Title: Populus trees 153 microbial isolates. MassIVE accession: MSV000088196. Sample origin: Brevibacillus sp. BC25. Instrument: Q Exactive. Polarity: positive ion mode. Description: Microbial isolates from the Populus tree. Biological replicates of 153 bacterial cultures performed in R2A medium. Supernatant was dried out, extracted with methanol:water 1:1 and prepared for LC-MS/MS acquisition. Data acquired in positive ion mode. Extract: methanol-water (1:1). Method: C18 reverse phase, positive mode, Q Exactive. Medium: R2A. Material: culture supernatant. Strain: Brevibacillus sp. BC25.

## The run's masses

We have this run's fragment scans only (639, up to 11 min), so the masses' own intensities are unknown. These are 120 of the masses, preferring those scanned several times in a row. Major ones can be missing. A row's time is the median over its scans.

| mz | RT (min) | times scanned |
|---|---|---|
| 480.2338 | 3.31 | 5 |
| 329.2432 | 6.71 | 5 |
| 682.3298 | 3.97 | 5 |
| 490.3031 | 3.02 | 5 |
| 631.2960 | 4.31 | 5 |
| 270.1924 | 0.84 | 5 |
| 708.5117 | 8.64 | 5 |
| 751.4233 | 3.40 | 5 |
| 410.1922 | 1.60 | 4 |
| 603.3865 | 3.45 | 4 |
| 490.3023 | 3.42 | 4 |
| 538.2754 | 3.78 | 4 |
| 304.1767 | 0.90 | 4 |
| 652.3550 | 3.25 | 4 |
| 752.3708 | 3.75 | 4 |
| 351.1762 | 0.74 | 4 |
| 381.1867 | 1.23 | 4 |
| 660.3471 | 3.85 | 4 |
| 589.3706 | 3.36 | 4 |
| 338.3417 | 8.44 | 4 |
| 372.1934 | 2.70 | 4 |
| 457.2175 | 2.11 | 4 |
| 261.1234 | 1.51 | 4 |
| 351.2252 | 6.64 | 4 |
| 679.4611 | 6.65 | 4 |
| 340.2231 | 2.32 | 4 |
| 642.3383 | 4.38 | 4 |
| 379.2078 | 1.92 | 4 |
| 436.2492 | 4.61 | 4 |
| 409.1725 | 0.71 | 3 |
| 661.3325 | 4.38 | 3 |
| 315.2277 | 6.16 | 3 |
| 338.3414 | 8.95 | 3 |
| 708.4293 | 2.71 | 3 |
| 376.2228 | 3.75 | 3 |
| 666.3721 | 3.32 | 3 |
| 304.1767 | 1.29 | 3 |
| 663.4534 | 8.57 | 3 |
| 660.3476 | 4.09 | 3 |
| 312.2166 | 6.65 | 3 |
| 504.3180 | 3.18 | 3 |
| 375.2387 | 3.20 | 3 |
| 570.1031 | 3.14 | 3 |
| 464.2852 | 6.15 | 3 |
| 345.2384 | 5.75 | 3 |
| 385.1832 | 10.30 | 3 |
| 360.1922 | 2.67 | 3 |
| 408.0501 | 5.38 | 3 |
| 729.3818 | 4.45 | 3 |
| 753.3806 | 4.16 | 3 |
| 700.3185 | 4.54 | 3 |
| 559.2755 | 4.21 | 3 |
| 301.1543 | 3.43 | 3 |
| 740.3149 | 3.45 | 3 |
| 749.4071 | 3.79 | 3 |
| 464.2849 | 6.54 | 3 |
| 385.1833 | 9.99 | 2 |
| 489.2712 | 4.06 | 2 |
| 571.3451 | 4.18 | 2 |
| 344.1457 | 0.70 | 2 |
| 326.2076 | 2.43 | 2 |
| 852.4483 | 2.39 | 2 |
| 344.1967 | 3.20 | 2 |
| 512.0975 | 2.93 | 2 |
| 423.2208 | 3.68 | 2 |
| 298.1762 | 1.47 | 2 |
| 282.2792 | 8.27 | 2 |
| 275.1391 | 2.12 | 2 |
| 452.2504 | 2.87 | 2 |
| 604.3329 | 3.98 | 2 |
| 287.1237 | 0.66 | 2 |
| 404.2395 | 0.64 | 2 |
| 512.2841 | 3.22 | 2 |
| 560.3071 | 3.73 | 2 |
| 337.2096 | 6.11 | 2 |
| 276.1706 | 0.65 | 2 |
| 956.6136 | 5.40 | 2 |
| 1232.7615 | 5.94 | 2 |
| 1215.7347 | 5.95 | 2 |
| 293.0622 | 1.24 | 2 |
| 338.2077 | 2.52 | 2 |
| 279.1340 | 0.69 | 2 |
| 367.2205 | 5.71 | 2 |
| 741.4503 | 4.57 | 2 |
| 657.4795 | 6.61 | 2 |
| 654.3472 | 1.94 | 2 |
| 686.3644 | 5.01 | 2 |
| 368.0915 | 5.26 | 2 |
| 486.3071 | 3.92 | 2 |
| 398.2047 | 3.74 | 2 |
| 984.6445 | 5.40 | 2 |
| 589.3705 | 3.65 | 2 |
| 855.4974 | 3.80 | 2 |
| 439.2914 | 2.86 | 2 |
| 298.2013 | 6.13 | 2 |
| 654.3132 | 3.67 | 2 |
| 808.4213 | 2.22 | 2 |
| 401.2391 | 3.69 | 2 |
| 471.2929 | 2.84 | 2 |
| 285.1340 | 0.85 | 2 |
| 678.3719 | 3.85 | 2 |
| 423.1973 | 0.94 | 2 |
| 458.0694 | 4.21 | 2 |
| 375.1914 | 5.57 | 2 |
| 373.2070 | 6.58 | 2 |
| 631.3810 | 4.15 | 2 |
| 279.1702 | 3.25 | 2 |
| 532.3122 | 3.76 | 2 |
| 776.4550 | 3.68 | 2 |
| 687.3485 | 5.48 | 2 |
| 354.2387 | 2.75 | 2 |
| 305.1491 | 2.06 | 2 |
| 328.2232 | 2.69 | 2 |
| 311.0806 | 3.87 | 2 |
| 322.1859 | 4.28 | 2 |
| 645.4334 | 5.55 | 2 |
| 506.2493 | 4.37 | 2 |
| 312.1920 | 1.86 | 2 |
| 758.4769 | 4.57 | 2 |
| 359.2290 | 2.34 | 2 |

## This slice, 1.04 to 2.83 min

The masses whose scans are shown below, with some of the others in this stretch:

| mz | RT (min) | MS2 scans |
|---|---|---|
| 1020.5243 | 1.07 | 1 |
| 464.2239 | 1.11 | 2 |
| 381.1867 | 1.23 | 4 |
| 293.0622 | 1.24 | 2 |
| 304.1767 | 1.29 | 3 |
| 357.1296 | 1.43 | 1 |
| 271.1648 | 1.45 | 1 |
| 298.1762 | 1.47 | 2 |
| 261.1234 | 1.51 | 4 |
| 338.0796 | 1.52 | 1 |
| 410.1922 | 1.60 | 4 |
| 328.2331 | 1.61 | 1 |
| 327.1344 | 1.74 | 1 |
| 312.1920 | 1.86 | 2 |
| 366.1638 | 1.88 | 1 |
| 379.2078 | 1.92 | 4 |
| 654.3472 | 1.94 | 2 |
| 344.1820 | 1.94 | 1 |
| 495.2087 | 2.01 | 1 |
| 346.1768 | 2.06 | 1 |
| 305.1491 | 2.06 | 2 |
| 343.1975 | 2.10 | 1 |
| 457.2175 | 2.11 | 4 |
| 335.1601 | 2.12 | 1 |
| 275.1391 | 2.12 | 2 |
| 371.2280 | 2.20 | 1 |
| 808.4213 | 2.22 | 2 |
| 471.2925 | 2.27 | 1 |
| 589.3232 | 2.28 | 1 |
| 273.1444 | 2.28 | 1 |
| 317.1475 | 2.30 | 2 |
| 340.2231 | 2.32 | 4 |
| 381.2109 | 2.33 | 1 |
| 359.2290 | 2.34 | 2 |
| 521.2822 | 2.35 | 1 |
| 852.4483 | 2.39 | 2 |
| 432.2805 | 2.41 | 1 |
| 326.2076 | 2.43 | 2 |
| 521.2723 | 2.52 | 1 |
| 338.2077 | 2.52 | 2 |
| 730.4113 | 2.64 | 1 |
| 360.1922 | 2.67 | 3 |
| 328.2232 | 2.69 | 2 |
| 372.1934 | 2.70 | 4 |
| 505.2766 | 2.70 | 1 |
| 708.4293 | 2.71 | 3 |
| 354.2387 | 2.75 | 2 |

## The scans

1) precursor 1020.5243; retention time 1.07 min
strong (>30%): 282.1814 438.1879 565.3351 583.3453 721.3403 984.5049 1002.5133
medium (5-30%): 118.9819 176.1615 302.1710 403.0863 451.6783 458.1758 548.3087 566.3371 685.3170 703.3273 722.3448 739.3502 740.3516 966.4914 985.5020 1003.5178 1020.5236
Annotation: Losses from the precursor: H2O to 1002.5133, 2 H2O to 984.5049.

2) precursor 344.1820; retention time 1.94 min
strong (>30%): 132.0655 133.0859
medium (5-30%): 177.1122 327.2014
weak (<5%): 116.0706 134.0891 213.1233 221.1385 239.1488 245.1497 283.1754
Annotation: Tentative composition C15H26N3O6+. Estimated probability 0.55.
Fragment ions:
177.1122 = C8H17O4+
133.0859 = C6H13O3+
132.0655 = C5H10NO3+
Possible structures for C15H25N3O6 [M+H]+ (probability):
CC(=O)NCC(=O)NC(CC(C)C)C(=O)N1CC(O)CC1C(=O)O (in silico) (0.11)
not listed (0.89)

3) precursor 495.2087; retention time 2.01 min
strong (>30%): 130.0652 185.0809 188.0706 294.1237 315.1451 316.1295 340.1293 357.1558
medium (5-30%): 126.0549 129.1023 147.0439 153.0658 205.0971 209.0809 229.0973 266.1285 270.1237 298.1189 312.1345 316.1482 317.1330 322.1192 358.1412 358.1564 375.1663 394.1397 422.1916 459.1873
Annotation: Likely formula C22H30N4O9 ([M+H]+, ion C22H31N4O9+). Estimated probability 0.92. Class: Polypeptides. This scan alone may not settle the call.
Fragment ions:
459.1873 = C22H27N4O7+
422.1916 = C20H28N3O7+
394.1397 = C21H20N3O5+
322.1192 = C20H18O4+•
316.1295 = C16H18N3O4+
315.1451 = C16H19N4O3+
312.1345 = C17H18N3O3+
298.1189 = C16H16N3O3+
270.1237 = C15H16N3O2+
266.1285 = C16H16N3O+
229.0973 = C13H13N2O2+
209.0809 = C11H13O4+
205.0971 = C11H13N2O2+
188.0706 = C11H10NO2+
185.0809 = C9H13O4+
153.0658 = C7H9N2O2+
147.0439 = C9H7O2+
130.0652 = C9H8N+
129.1023 = C6H13N2O+
126.0549 = C6H8NO2+
Possible structures for C22H30N4O9 [M+H]+ (probability):
CC(C)C(N)C(=O)NC(CC(=O)O)C(=O)NC(CC(=O)O)C(=O)NC(Cc1ccccc1)C(=O)O (in silico) (0.15)
not listed (0.85)

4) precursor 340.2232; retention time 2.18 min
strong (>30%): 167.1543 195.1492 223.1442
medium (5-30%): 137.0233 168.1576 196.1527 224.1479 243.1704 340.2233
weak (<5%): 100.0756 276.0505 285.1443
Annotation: Tentative composition C17H30N3O4+. Estimated probability 0.78.
Fragment ions:
340.2233 = C17H30N3O4+ precursor
243.1704 = C12H23N2O3+
223.1442 = C12H19N2O2+
195.1492 = C11H19N2O+
167.1543 = C10H19N2+
137.0233 = C7H5O3+

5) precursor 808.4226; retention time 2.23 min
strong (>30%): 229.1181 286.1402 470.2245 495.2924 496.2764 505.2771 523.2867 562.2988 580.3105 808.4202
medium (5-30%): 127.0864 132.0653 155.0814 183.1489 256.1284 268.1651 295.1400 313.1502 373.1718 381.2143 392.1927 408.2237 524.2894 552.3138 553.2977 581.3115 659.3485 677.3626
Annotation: Low-mass fragments fit 155.0814 C7H11N2O2+, 132.0653 C5H10NO3+, 127.0864 C6H11N2O+.

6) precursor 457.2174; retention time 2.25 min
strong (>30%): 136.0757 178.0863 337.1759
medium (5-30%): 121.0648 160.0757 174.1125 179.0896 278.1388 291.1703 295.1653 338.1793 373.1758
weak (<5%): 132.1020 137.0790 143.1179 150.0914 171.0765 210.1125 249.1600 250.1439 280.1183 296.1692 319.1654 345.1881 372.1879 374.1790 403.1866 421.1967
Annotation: Likely formula C21H32N2O9 ([M+H]+, ion C21H33N2O9+). Estimated probability 0.80.
Fragment ions:
373.1758 = C20H25N2O5+
337.1759 = C17H25N2O5+
295.1653 = C15H23N2O4+
291.1703 = C16H23N2O3+
278.1388 = C15H20NO4+
210.1125 = C11H16NO3+
178.0863 = C10H12NO2+
174.1125 = C8H16NO3+
160.0757 = C10H10NO+
136.0757 = C8H10NO+
121.0648 = C8H9O+

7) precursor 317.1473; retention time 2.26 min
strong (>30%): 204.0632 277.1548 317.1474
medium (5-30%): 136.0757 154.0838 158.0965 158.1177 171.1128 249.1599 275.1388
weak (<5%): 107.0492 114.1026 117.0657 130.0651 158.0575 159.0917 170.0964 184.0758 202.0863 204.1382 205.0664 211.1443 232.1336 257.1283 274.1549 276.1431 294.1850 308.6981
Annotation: Tentative composition C15H22N2NaO4+. Estimated probability 0.78.
Fragment ions:
317.1474 = C15H22N2NaO4+ precursor
277.1548 = C15H21N2O3+
275.1388 = C15H19N2O3+
257.1283 = C15H17N2O2+
249.1599 = C14H21N2O2+
232.1336 = C14H18NO2+
204.0632 = C9H11NNaO3+
202.0863 = C12H12NO2+
171.1128 = C8H15N2O2+
170.0964 = C12H12N+
159.0917 = C10H11N2+
158.1177 = C8H16NO2+
158.0965 = C11H12N+
158.0575 = C8H9NNaO+
154.0838 = C6H13NNaO2+
136.0757 = C8H10NO+

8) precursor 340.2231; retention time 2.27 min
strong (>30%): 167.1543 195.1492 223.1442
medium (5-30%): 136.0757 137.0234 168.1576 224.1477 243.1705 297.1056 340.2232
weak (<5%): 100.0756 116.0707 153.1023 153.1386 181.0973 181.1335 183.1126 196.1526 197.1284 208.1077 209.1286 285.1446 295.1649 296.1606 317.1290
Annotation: Tentative composition C17H30N3O4+. Estimated probability 0.78.
Fragment ions:
340.2232 = C17H30N3O4+ precursor
243.1705 = C12H23N2O3+
223.1442 = C12H19N2O2+
195.1492 = C11H19N2O+
167.1543 = C10H19N2+
137.0234 = C7H5O3+
136.0757 = C8H10NO+

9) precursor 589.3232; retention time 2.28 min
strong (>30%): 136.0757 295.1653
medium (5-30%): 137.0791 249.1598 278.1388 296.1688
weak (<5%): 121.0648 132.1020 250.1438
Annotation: The ion is C30H45N4O8+. Estimated probability 0.99.
Fragment ions:
295.1653 = C15H23N2O4+
278.1388 = C15H20NO4+
249.1598 = C14H21N2O2+
136.0757 = C8H10NO+

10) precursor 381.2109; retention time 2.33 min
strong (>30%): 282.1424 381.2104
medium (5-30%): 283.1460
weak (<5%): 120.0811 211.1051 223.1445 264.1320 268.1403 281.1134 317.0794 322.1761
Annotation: Tentative composition C16H30N4NaO5+. Estimated probability 0.54.
Fragment ions:
381.2104 = C16H30N4NaO5+ precursor
282.1424 = C11H21N3NaO4+

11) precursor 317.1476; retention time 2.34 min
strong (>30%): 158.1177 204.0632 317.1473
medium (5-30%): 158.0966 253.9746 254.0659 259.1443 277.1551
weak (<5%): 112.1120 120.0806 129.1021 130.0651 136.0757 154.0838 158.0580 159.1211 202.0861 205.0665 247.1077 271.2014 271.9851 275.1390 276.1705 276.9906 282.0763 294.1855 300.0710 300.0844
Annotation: Tentative composition C15H22N2NaO4+. Estimated probability 0.59.
Fragment ions:
317.1473 = C15H22N2NaO4+ precursor
277.1551 = C15H21N2O3+
275.1390 = C15H19N2O3+
259.1443 = C15H19N2O2+
247.1077 = C13H15N2O3+
204.0632 = C9H11NNaO3+
202.0861 = C12H12NO2+
158.1177 = C8H16NO2+
158.0966 = C11H12N+
158.0580 = C8H9NNaO+
154.0838 = C6H13NNaO2+
136.0757 = C8H10NO+
130.0651 = C9H8N+
129.1021 = C6H13N2O+
120.0806 = C8H10N+
112.1120 = C7H14N+

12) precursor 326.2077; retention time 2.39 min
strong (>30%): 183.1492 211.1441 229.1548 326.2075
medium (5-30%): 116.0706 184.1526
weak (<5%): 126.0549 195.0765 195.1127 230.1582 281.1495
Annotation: Likely formula C16H27N3O4 ([M+H]+, ion C16H28N3O4+). Estimated probability 1.00. Class: Polypeptides.
Fragment ions:
326.2075 = C16H28N3O4+ precursor
229.1548 = C11H21N2O3+
211.1441 = C11H19N2O2+
183.1492 = C10H19N2O+
116.0706 = C5H10NO2+
Possible structures for C16H27N3O4 [M+H]+ (probability):
Pro-Ile-Pro, CCC(C)C(NC(=O)C1CCCN1)C(=O)N1CCCC1C(=O)O (0.20)
Pro-Pro-Ile, CCC(C)C(NC(=O)C1CCCN1C(=O)C1CCCN1)C(=O)O (0.11)
Pro-Leu-Pro, CC(C)CC(NC(=O)C1CCCN1)C(=O)N1CCCC1C(=O)O (0.08)
Pro-Pro-Leu, CC(C)CC(NC(=O)C1CCCN1C(=O)C1CCCN1)C(=O)O (0.05)
not listed (0.56)

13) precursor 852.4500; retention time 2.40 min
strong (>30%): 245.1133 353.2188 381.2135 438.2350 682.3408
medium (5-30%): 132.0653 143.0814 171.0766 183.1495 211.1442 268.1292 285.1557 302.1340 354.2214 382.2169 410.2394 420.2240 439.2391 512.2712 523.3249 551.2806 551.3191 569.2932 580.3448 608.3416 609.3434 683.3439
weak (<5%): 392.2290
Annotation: Likely formula C38H61N9O13 ([M+H]+, ion C38H62N9O13+). Estimated probability 0.77.
Fragment ions:
682.3408 = C30H48N7O11+
302.1340 = C12H20N3O6+
268.1292 = C12H18N3O4+
245.1133 = C10H17N2O5+
211.1442 = C11H19N2O2+
183.1495 = C10H19N2O+
171.0766 = C7H11N2O3+
143.0814 = C6H11N2O2+
132.0653 = C5H10NO3+

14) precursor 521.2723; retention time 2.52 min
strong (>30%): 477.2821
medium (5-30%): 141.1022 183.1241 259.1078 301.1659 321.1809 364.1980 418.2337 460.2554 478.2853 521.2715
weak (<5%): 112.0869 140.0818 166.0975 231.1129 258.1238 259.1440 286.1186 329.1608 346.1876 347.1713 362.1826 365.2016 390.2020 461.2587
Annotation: Tentative composition C24H37N6O7+. Estimated probability 0.60.
Fragment ions:
521.2715 = C24H37N6O7+ precursor
477.2821 = C23H37N6O5+
460.2554 = C23H34N5O5+
418.2337 = C22H32N3O5+
364.1980 = C17H26N5O4+
362.1826 = C17H24N5O4+
321.1809 = C17H25N2O4+
286.1186 = C15H16N3O3+
259.1078 = C14H15N2O3+
231.1129 = C13H15N2O2+
183.1241 = C8H15N4O+
141.1022 = C7H13N2O+

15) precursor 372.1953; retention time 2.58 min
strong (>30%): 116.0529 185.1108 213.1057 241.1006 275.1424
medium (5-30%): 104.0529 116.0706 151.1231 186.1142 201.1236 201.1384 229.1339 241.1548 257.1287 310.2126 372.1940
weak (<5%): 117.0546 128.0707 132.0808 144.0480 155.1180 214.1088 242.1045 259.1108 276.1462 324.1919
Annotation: Likely formula C17H29N3O4S ([M+H]+, ion C17H30N3O4S+). This scan alone may not settle the call. Estimated probability 0.76.
Fragment ions:
372.1940 = C17H30N3O4S+ precursor
310.2126 = C16H28N3O3+
275.1424 = C12H23N2O3S+
257.1287 = C15H17N2O2+
241.1548 = C12H21N2O3+
241.1006 = C11H17N2O2S+
229.1339 = C14H17N2O+
213.1057 = C10H17N2OS+
201.1384 = C13H17N2+
201.1236 = C9H17N2O3+
185.1108 = C9H17N2S+
151.1231 = C9H15N2+
132.0808 = C9H10N+
116.0706 = C5H10NO2+
116.0529 = C5H10NS+
104.0529 = C4H10NS+

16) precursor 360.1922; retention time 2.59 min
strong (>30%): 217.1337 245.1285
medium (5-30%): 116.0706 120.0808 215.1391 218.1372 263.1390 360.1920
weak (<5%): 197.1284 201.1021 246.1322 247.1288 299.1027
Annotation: Likely Pro-Phe-Pro, O=C(NC(Cc1ccccc1)C(=O)N1CCCC1C(=O)O)C1CCCN1 or a close isomer (C19H25N3O4, [M+H]+). Estimated probability 0.72.
Fragment ions:
360.1920 = C19H26N3O4+ precursor
263.1390 = C14H19N2O3+
245.1285 = C14H17N2O2+
217.1337 = C13H17N2O+
215.1391 = C10H19N2O3+
120.0808 = C8H10N+
116.0706 = C5H10NO2+

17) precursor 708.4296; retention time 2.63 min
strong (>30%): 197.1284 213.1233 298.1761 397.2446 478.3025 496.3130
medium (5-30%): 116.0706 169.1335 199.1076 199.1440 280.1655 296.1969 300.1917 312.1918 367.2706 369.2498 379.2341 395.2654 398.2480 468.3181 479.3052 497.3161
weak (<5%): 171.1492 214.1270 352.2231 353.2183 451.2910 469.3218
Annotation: Likely CC(C)C(NC(=O)C(NC(=O)C1CCCN1C(=O)C(N)C(C)O)C(C)C)C(=O)NC(C(=O)N1CCCC1C(=O)N1CCCC1C(=O)O)C(C)C or a close isomer (C34H57N7O9, [M+H]+). Estimated probability 0.80.
Fragment ions:
496.3130 = C24H42N5O6+
352.2231 = C18H30N3O4+
312.1918 = C15H26N3O4+
300.1917 = C14H26N3O4+
298.1761 = C14H24N3O4+
296.1969 = C15H26N3O3+
280.1655 = C14H22N3O3+
213.1233 = C10H17N2O3+
199.1440 = C10H19N2O2+
199.1076 = C9H15N2O3+
197.1284 = C10H17N2O2+
169.1335 = C9H17N2O+
116.0706 = C5H10NO2+

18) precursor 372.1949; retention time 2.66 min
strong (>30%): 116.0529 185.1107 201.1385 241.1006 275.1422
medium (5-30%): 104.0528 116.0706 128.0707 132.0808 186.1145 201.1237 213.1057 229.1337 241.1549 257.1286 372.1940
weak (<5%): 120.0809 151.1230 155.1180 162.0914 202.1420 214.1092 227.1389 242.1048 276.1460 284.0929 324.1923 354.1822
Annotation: Likely formula C17H29N3O4S ([M+H]+, ion C17H30N3O4S+). This scan alone may not settle the call. Estimated probability 0.74.
Fragment ions:
372.1940 = C17H30N3O4S+ precursor
275.1422 = C12H23N2O3S+
257.1286 = C15H17N2O2+
241.1549 = C12H21N2O3+
241.1006 = C11H17N2O2S+
229.1337 = C14H17N2O+
213.1057 = C10H17N2OS+
201.1385 = C13H17N2+
201.1237 = C9H17N2O3+
185.1107 = C9H17N2S+
162.0914 = C10H12NO+
132.0808 = C9H10N+
128.0707 = C6H10NO2+
116.0706 = C5H10NO2+
116.0529 = C5H10NS+
104.0528 = C4H10NS+

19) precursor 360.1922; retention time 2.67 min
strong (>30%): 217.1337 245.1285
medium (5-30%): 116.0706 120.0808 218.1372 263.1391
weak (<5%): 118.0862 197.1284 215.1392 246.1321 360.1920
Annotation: Likely Pro-Phe-Pro, O=C(NC(Cc1ccccc1)C(=O)N1CCCC1C(=O)O)C1CCCN1 or a close isomer (C19H25N3O4, [M+H]+). Estimated probability 0.73.
Fragment ions:
360.1920 = C19H26N3O4+ precursor
263.1391 = C14H19N2O3+
245.1285 = C14H17N2O2+
217.1337 = C13H17N2O+
120.0808 = C8H10N+
116.0706 = C5H10NO2+

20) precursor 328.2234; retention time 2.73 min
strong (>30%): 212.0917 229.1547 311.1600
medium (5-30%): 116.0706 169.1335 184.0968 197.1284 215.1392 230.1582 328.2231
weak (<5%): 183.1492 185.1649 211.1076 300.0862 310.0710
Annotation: Tentatively CCC(C)C(NC(=O)C1CCCN1C(=O)C(N)C(C)C)C(=O)O or a related isomer (C16H29N3O4, [M+H]+). Estimated probability 0.51.
Fragment ions:
328.2231 = C16H30N3O4+ precursor
229.1547 = C11H21N2O3+
215.1392 = C10H19N2O3+
212.0917 = C10H14NO4+
211.1076 = C10H15N2O3+
197.1284 = C10H17N2O2+
185.1649 = C10H21N2O+
184.0968 = C9H14NO3+
169.1335 = C9H17N2O+
116.0706 = C5H10NO2+

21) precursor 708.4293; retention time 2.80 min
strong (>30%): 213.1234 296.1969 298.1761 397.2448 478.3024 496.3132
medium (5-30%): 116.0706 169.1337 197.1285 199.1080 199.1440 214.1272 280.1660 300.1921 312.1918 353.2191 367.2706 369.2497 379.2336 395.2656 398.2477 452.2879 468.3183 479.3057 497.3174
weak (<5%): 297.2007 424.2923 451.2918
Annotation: Likely CC(C)C(NC(=O)C(NC(=O)C1CCCN1C(=O)C(N)C(C)O)C(C)C)C(=O)NC(C(=O)N1CCCC1C(=O)N1CCCC1C(=O)O)C(C)C or a close isomer (C34H57N7O9, [M+H]+). Estimated probability 0.80.
Fragment ions:
496.3132 = C24H42N5O6+
452.2879 = C22H38N5O5+
353.2191 = C17H29N4O4+
312.1918 = C15H26N3O4+
300.1921 = C14H26N3O4+
298.1761 = C14H24N3O4+
296.1969 = C15H26N3O3+
280.1660 = C14H22N3O3+
213.1234 = C10H17N2O3+
199.1440 = C10H19N2O2+
199.1080 = C9H15N2O3+
197.1285 = C10H17N2O2+
169.1337 = C9H17N2O+
116.0706 = C5H10NO2+

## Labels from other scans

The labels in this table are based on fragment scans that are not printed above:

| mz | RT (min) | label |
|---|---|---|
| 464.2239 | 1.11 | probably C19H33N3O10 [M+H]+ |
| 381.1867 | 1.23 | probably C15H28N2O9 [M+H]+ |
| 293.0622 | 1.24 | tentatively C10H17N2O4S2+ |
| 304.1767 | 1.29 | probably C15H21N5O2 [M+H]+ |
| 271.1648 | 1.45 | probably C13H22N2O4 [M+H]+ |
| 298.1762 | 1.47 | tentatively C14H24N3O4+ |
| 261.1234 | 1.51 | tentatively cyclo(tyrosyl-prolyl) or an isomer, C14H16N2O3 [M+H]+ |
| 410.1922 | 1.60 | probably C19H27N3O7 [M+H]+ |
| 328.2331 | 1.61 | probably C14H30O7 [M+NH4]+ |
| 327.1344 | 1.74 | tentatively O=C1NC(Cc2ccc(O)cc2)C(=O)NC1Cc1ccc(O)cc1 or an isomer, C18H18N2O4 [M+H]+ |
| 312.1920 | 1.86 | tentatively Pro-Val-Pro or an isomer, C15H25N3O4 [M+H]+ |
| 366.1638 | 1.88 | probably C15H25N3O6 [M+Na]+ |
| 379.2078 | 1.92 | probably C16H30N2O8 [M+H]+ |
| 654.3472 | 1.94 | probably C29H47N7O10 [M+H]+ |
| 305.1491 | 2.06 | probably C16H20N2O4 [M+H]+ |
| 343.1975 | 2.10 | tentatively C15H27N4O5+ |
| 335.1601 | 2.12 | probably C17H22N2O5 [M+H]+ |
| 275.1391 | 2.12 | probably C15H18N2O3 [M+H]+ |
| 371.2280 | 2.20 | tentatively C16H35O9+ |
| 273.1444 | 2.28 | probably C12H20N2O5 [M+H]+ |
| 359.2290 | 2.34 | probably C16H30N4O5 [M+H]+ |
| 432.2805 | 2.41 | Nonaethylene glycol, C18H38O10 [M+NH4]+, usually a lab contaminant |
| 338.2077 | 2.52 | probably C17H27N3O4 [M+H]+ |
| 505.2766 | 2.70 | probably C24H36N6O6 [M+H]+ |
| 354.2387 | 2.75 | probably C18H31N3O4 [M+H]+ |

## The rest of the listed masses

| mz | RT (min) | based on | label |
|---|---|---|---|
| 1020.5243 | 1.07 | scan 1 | no label |
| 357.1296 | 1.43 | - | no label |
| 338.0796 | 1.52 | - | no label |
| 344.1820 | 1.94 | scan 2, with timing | probably [M+H]+ of the molecule that gives 366.1638 (C15H25N3O6) |
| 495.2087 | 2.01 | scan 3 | probably C22H30N4O9 [M+H]+ |
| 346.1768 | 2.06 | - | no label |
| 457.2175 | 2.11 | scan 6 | probably C21H32N2O9 [M+H]+ |
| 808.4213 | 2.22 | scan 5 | no label |
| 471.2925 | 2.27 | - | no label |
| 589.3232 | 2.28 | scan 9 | C30H45N4O8+ |
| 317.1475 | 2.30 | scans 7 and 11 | tentatively C15H22N2NaO4+ |
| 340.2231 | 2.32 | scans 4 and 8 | tentatively C17H30N3O4+ |
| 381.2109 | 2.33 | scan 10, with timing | probably [M+Na]+ of the molecule that gives 359.2290 (C16H30N4O5) |
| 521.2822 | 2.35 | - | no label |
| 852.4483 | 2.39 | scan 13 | probably C38H61N9O13 [M+H]+ |
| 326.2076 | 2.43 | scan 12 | probably C16H27N3O4 [M+H]+ |
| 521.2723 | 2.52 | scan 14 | tentatively C24H37N6O7+ |
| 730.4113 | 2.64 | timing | probably [M+Na]+ of the molecule that gives 708.4293 (C34H57N7O9) |
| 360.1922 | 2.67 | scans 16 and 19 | likely Pro-Phe-Pro or an isomer, C19H25N3O4 [M+H]+ |
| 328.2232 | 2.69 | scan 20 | tentatively CCC(C)C(NC(=O)C1CCCN1C(=O)C(N)C(C)C)C(=O)O or an isomer, C16H29N3O4 [M+H]+ |
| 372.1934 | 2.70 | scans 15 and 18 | probably C17H29N3O4S [M+H]+ |
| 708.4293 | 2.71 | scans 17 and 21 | likely CC(C)C(NC(=O)C(NC(=O)C1CCCN1C(=O)C(N)C(C)O)C(C)C)C(=O)NC(C(=O)N1CCCC1C(=O)N1CCCC1C(=O)O)C(C)C or an isomer, C34H57N7O9 [M+H]+ |

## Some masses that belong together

- At 1.88 min, 2 masses probably come from one molecule, C15H25N3O6: 366.1638 [M+Na]+ and 344.1820 [M+H]+.
- At 2.34 min, 2 masses probably come from one molecule, C16H30N4O5: 359.2290 [M+H]+ and 381.2109 [M+Na]+.
- At 2.71 min, 2 masses probably come from one molecule, likely CC(C)C(NC(=O)C(NC(=O)C1CCCN1C(=O)C(N)C(C)O)C(C)C)C(=O)NC(C(=O)N1CCCC1C(=O)N1CCCC1C(=O)O)C(C)C or an isomer (C34H57N7O9): 708.4293 [M+H]+ and 730.4113 [M+Na]+.